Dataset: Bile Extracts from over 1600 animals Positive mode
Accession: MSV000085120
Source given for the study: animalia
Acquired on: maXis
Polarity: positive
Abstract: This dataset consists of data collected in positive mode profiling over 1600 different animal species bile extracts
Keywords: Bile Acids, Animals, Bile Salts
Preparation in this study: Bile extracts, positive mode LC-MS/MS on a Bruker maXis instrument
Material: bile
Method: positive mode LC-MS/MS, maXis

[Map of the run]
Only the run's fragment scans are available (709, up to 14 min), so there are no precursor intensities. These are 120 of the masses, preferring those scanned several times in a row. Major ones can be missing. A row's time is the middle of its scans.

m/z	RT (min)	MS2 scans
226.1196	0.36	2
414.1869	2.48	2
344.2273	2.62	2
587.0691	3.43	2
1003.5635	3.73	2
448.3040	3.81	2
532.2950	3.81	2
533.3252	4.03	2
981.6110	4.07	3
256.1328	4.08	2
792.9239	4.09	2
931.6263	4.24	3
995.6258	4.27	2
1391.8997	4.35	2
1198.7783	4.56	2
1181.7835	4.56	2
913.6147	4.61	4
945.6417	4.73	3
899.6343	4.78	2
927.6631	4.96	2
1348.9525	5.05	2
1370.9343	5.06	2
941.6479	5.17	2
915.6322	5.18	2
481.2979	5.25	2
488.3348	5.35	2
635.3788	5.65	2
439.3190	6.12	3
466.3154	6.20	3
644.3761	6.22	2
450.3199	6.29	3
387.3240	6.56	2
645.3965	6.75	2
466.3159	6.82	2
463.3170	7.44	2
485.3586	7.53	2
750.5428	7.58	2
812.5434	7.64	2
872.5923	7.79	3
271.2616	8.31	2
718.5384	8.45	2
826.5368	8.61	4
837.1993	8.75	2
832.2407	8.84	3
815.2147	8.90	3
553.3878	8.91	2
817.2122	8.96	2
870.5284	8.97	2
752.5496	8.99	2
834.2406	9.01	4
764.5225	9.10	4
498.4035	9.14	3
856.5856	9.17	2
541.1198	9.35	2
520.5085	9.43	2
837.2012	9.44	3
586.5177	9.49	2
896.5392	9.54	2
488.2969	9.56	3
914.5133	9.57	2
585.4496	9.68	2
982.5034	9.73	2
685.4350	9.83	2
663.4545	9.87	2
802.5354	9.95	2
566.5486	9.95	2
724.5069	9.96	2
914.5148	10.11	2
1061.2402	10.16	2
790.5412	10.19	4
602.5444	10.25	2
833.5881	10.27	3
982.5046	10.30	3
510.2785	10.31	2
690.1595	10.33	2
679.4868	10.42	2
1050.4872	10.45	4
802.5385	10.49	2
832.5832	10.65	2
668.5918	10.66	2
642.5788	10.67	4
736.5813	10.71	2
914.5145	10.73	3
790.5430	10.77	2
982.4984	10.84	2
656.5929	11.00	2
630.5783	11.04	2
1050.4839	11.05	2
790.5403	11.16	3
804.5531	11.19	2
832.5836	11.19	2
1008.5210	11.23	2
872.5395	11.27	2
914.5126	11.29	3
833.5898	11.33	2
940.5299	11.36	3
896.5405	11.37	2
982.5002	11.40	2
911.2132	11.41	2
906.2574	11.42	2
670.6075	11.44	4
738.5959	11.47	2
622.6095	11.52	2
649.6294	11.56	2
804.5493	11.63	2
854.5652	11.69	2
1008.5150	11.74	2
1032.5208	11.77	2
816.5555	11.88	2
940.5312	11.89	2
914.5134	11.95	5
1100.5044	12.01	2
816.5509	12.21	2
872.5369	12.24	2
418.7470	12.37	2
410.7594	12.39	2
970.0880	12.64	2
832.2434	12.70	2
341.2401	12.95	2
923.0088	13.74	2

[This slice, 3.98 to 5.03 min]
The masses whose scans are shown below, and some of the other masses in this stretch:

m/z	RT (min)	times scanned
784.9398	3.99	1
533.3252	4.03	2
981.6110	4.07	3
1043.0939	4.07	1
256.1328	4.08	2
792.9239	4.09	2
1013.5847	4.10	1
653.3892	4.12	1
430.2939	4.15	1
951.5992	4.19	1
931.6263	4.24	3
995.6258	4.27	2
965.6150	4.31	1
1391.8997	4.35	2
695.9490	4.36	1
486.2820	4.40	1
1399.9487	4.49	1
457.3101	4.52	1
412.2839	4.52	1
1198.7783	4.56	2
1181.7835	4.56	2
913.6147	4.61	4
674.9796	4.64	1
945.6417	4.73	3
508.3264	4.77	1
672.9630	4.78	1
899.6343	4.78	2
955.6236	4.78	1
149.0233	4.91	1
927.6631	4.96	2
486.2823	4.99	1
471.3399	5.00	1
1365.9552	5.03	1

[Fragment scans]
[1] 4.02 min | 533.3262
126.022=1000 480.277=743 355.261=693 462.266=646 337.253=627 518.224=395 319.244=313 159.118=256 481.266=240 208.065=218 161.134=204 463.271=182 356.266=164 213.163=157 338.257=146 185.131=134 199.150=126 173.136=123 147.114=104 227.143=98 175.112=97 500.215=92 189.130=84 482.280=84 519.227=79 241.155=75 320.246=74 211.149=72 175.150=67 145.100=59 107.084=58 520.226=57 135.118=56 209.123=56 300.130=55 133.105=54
[M+NH4]+ of C26H45NO7S; probably taurohyocholic acid, CC(CCC(=O)NCCS(=O)(=O)O)C1CCC2C3C(O)C(O)C4CC(O)CCC4(C)C3CCC12C or a near isomer.
Chance of each structure for C26H45NO7S [M+NH4]+:
taurohyocholic acid, CC(CCC(=O)NCCS(=O)(=O)O)C1CCC2C3C(O)C(O)C4CC(O)CCC4(C)C3CCC12C: 0.18
CC(CCC(=O)NCCS(=O)(=O)O)C1CCC2C3(O)CCC4CC(O)CCC4(C)C3CC(O)C12C: 0.06
other: 0.76
Assigned peaks:
480.277 C26H42NO5S+ (loss of 2 H2O + NH3)
462.266 C26H40NO4S+
241.155 C12H21N2O3+
227.143 C16H19O+
213.163 C16H21+
211.149 C16H19+
208.065 C7H14NO4S+
199.150 C12H23S+
189.130 C10H21OS+
175.150 C10H23S+
175.112 C12H15O+
173.136 C10H21S+
147.114 C6H15N2O2+
145.100 C11H13+
135.118 C10H15+
133.105 C7H17S+
126.022 C2H8NO3S+
107.084 C8H11+

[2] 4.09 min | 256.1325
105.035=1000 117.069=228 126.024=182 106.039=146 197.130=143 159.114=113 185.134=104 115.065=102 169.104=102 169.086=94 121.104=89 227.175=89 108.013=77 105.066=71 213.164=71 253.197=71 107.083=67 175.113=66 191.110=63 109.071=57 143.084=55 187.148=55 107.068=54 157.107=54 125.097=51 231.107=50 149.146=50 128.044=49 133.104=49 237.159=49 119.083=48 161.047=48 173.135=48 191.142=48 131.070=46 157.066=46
The ion is C16H18NO2+.
Assigned peaks:
175.113 C12H15O+ (loss of C4H3NO)
157.066 C11H9O+ (loss of C5H9NO)
125.097 C8H13O+
117.069 C9H9+
105.035 C7H5O+

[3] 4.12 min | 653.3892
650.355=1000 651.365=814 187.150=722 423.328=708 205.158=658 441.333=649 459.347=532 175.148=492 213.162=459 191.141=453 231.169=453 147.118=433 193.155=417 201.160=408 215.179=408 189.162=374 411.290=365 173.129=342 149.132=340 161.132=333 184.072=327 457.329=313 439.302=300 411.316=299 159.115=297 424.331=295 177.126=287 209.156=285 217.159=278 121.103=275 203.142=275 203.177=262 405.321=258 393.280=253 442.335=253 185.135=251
Small ions: 161.132 C12H17+, 147.118 C11H15+. Formula: undetermined. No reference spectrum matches.

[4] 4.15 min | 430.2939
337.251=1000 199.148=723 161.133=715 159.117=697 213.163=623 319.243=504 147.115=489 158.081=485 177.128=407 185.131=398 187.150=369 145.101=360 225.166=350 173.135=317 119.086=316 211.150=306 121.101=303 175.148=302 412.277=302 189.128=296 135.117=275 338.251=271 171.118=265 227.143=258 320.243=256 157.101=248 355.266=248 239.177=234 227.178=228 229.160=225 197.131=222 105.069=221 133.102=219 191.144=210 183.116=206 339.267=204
The ion is C26H40NO4+. Class: Steroids and steroid derivatives.
Assigned peaks:
355.266 C24H35O2+ (loss of C2H5NO2)
339.267 C24H35O+ (loss of C2H5NO3)
337.251 C24H33O+ (loss of C2H7NO3)
319.243 C24H31+
229.160 C16H21O+
227.178 C17H23+
227.143 C16H19O+
213.163 C16H21+
211.150 C16H19+
199.148 C15H19+
191.144 C13H19O+
189.128 C13H17O+
185.131 C14H17+
183.116 C14H15+
177.128 C12H17O+
175.148 C13H19+
171.118 C13H15+
161.133 C12H17+
159.117 C12H15+
158.081 C7H12NO3+
157.101 C12H13+
145.101 C11H13+
135.117 C10H15+
133.102 C10H13+
121.101 C9H13+
119.086 C9H11+
105.069 C8H9+

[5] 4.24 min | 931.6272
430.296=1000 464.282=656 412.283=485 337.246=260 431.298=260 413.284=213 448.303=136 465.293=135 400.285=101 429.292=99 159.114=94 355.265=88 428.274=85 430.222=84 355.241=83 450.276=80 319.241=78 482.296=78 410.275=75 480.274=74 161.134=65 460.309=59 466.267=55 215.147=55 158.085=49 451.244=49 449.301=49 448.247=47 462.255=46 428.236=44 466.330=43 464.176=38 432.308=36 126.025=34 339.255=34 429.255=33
Tentative composition C52H87N2O12+. A better scan would help confirm this.
Assigned peaks:
482.296 C22H44NO10+
480.274 C29H38NO5+
466.330 C30H44NO3+
466.267 C21H40NO10+
462.255 C18H40NO12+
449.301 C25H41N2O5+
448.247 C28H34NO4+
430.296 C26H40NO4+
430.222 C24H32NO6+
429.292 C29H37N2O+
428.236 C32H30N+
412.283 C26H38NO3+
410.275 C19H40NO8+
400.285 C25H38NO3+
355.265 C24H35O2+
319.241 C24H31+

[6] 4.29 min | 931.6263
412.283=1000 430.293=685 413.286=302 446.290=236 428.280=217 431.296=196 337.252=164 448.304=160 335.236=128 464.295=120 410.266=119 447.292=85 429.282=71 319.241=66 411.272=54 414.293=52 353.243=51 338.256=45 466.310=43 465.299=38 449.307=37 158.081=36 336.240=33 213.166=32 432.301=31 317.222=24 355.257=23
The ion is C52H87N2O12+. Class: Steroids and steroid derivatives.
Assigned peaks:
466.310 C33H40NO+
464.295 C33H38NO+
448.304 C26H42NO5+
446.290 C26H40NO5+
428.280 C26H38NO4+
412.283 C26H38NO3+
410.266 C23H38O6+•
353.243 C19H33N2O4+
337.252 C24H33O+
335.236 C24H31O+
319.241 C24H31+

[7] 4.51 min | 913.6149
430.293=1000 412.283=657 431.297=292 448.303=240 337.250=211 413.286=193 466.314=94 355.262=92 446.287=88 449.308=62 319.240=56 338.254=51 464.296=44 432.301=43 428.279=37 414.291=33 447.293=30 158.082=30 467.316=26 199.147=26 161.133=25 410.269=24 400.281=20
Tentatively CC(CCC(=O)NCC(=O)OC1CCC2(C)C(C1)CC(O)C1C2CC(O)C2(C)C(C(C)CCC(=O)NCC(=O)O)CCC12)C1CCC2C3C(O)CC4CC(O)CCC4(C)C3CC(O)C12C (C52H84N2O11, [M+H]+).
Chance of each structure for C52H84N2O11 [M+H]+:
CC(CCC(=O)NCC(=O)OC1CCC2(C)C(C1)CC(O)C1C2CC(O)C2(C)C(C(C)CCC(=O)NCC(=O)O)CCC12)C1CCC2C3C(O)CC4CC(O)CCC4(C)C3CC(O)C12C: 0.52
other: 0.48
Assigned peaks:
466.314 C26H44NO6+
464.296 C33H38NO+
430.293 C26H40NO4+
412.283 C26H38NO3+

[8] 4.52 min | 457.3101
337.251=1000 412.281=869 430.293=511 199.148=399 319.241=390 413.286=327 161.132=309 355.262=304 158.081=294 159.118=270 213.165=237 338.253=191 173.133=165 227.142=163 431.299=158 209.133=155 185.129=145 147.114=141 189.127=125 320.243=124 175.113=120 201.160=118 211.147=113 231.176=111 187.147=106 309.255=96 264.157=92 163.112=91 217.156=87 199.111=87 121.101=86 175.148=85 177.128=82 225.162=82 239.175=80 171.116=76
Small ions: 173.133 C13H17+, 161.132 C12H17+, 121.101 C9H13+. Formula: undetermined. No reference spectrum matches.

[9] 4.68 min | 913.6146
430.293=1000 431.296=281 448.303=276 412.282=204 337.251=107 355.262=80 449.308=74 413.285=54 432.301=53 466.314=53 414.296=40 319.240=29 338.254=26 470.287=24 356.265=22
Tentatively CC(CCC(=O)NCC(=O)OC1CCC2(C)C(C1)CC(O)C1C2CC(O)C2(C)C(C(C)CCC(=O)NCC(=O)O)CCC12)C1CCC2C3C(O)CC4CC(O)CCC4(C)C3CC(O)C12C (C52H84N2O11, [M+H]+).
Chance of each structure for C52H84N2O11 [M+H]+:
CC(CCC(=O)NCC(=O)OC1CCC2(C)C(C1)CC(O)C1C2CC(O)C2(C)C(C(C)CCC(=O)NCC(=O)O)CCC12)C1CCC2C3C(O)CC4CC(O)CCC4(C)C3CC(O)C12C: 0.51
other: 0.49

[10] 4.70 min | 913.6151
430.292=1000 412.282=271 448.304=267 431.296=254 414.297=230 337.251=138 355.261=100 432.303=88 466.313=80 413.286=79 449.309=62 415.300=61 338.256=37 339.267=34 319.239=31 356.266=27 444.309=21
Tentatively CC(CCC(=O)NCC(=O)OC1CCC2(C)C(C1)CC(O)C1C2CC(O)C2(C)C(C(C)CCC(=O)NCC(=O)O)CCC12)C1CCC2C3C(O)CC4CC(O)CCC4(C)C3CC(O)C12C (C52H84N2O11, [M+H]+).
Chance of each structure for C52H84N2O11 [M+H]+:
CC(CCC(=O)NCC(=O)OC1CCC2(C)C(C1)CC(O)C1C2CC(O)C2(C)C(C(C)CCC(=O)NCC(=O)O)CCC12)C1CCC2C3C(O)CC4CC(O)CCC4(C)C3CC(O)C12C: 0.51
other: 0.49
Assigned peaks:
448.304 C26H42NO5+

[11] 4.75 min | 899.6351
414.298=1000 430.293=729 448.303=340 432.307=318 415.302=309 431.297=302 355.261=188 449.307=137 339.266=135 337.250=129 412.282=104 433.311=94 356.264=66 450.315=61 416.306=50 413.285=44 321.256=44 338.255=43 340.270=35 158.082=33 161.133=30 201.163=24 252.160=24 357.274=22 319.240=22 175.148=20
The ion is C52H87N2O10+. A better scan would help confirm this.
Chance of each structure for C26H43NO5 [2M+H]+:
glycodeoxycholic acid, CC(CCC(=O)NCC(=O)O)C1CCC2C3CCC4CC(O)CCC4(C)C3CC(O)C12C: 0.18
Glycoursodeoxycholic acid, CC(CCC(=O)NCC(=O)O)C1CCC2C3C(O)CC4CC(O)CCC4(C)C3CCC12C: 0.06
CC(CCC(=O)NCOC=O)C1CCC2C3C(O)CC4CC(O)CCC4(C)C3CCC12C: 0.03
CC(CCC(=O)NCOC=O)C1CCC2C3CCC4CC(O)CCC4(C)C3CC(O)C12C: 0.03
other: 0.70
Assigned peaks:
450.315 C33H40N+

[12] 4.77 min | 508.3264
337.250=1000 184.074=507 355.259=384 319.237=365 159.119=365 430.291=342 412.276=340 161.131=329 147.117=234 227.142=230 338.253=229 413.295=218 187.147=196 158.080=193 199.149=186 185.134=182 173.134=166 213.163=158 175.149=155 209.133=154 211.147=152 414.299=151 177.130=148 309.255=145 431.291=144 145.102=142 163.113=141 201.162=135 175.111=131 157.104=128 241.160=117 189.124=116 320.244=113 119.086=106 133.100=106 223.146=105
Small ions: 173.134 C13H17+, 163.113 C11H15O+, 147.117 C11H15+, 145.102 C11H13+, 119.086 C9H11+. Formula: undetermined. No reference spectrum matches.

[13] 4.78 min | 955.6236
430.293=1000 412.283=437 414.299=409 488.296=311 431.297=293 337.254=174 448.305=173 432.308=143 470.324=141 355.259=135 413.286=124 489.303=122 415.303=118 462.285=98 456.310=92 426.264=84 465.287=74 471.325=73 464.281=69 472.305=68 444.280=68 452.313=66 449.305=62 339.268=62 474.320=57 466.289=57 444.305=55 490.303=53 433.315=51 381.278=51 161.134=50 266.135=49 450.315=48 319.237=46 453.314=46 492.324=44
Tentative composition C54H87N2O12+.
Assigned peaks:
492.324 C35H42NO+
488.296 C35H38NO+
474.320 C28H44NO5+
472.305 C28H42NO5+
470.324 C29H44NO4+
464.281 C29H38NO4+
462.285 C26H40NO6+
456.310 C28H42NO4+
450.315 C33H40N+
449.305 C30H41O3+
448.305 C26H42NO5+
444.280 C19H42NO10+
433.315 C23H45O7+
426.264 C26H36NO4+
414.299 C26H40NO3+
412.283 C26H38NO3+
355.259 C19H35N2O4+
339.268 C24H35O+
337.254 C24H33O+
319.237 C19H31N2O2+
161.134 C12H17+

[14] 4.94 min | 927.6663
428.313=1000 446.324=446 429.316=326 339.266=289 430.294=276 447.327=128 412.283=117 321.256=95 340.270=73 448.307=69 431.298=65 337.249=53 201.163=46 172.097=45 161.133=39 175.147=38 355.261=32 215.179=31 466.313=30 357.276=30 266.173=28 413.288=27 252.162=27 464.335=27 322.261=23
The ion is C54H91N2O10+.
Assigned peaks:
448.307 C26H42NO5+
430.294 C26H40NO4+
412.283 C26H38NO3+
337.249 C19H33N2O3+
321.256 C24H33+
201.163 C15H21+
172.097 C8H14NO3+

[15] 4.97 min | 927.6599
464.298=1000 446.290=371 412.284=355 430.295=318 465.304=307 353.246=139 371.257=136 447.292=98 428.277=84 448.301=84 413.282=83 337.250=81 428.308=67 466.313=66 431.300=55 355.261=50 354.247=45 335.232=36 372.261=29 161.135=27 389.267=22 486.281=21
The ion is C54H91N2O10+. A better scan would help confirm this.
Chance of each structure for C27H45NO5 [2M+H]+:
COC(=O)CNC(=O)CCC(C)C1CCC2C3C(O)CC4CC(O)CCC4(C)C3CCC12C: 0.12
Sarcoursodeoxycholic acid, CC(CCC(=O)N(C)CC(=O)O)C1CCC2C3C(O)CC4CC(O)CCC4(C)C3CCC12C: 0.09
Ala-HDCA, CC(NC(=O)CCC(C)C1CCC2C3CC(O)C4CC(O)CCC4(C)C3CCC12C)C(=O)O (in silico): 0.06
Alanine conjugated chenodeoxycholic acid, CC(NC(=O)CCC(C)C1CCC2C3C(O)CC4CC(O)CCC4(C)C3CCC12C)C(=O)O: 0.05
other: 0.68
Assigned peaks:
448.301 C33H38N+
446.290 C26H40NO5+
430.295 C26H40NO4+
412.284 C26H38NO3+
337.250 C19H33N2O3+

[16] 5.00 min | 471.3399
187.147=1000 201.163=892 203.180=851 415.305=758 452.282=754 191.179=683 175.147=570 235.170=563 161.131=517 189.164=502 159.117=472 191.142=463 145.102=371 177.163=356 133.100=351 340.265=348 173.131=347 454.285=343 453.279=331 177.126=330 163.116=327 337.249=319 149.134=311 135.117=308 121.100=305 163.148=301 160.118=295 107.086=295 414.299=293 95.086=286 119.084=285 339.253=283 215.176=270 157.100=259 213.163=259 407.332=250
Small ions: 163.148 C12H19+, 159.117 C12H15+, 149.134 C11H17+, 145.102 C11H13+, 135.117 C10H15+, 107.086 C8H11+, 95.086 C7H11+. Formula: undetermined. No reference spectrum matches.

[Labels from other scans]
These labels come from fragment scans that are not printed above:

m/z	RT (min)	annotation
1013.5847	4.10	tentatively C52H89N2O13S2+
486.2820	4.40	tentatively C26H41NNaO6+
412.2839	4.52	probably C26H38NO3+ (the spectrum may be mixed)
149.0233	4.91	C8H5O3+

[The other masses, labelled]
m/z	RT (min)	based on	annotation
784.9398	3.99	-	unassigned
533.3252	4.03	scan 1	likely taurohyocholic acid or an isomer, C26H45NO7S [M+NH4]+
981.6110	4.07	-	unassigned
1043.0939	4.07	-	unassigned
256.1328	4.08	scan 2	C16H18NO2+
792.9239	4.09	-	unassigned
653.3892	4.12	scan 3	unassigned
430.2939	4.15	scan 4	C26H40NO4+
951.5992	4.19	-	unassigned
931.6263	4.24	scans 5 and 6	tentatively C52H87N2O12+
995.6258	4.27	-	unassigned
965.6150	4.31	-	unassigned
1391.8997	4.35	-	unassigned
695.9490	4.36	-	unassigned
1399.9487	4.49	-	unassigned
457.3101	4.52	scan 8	unassigned
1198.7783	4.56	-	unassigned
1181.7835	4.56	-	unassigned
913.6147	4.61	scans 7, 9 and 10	tentatively CC(CCC(=O)NCC(=O)OC1CCC2(C)C(C1)CC(O)C1C2CC(O)C2(C)C(C(C)CCC(=O)NCC(=O)O)CCC12)C1CCC2C3C(O)CC4CC(O)CCC4(C)C3CC(O)C12C, C52H84N2O11 [M+H]+
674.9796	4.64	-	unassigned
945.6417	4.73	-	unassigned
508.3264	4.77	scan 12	unassigned
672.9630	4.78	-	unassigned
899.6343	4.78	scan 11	probably C52H87N2O10+
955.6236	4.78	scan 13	tentatively C54H87N2O12+
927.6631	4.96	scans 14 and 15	C54H91N2O10+
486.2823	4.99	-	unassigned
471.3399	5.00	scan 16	unassigned
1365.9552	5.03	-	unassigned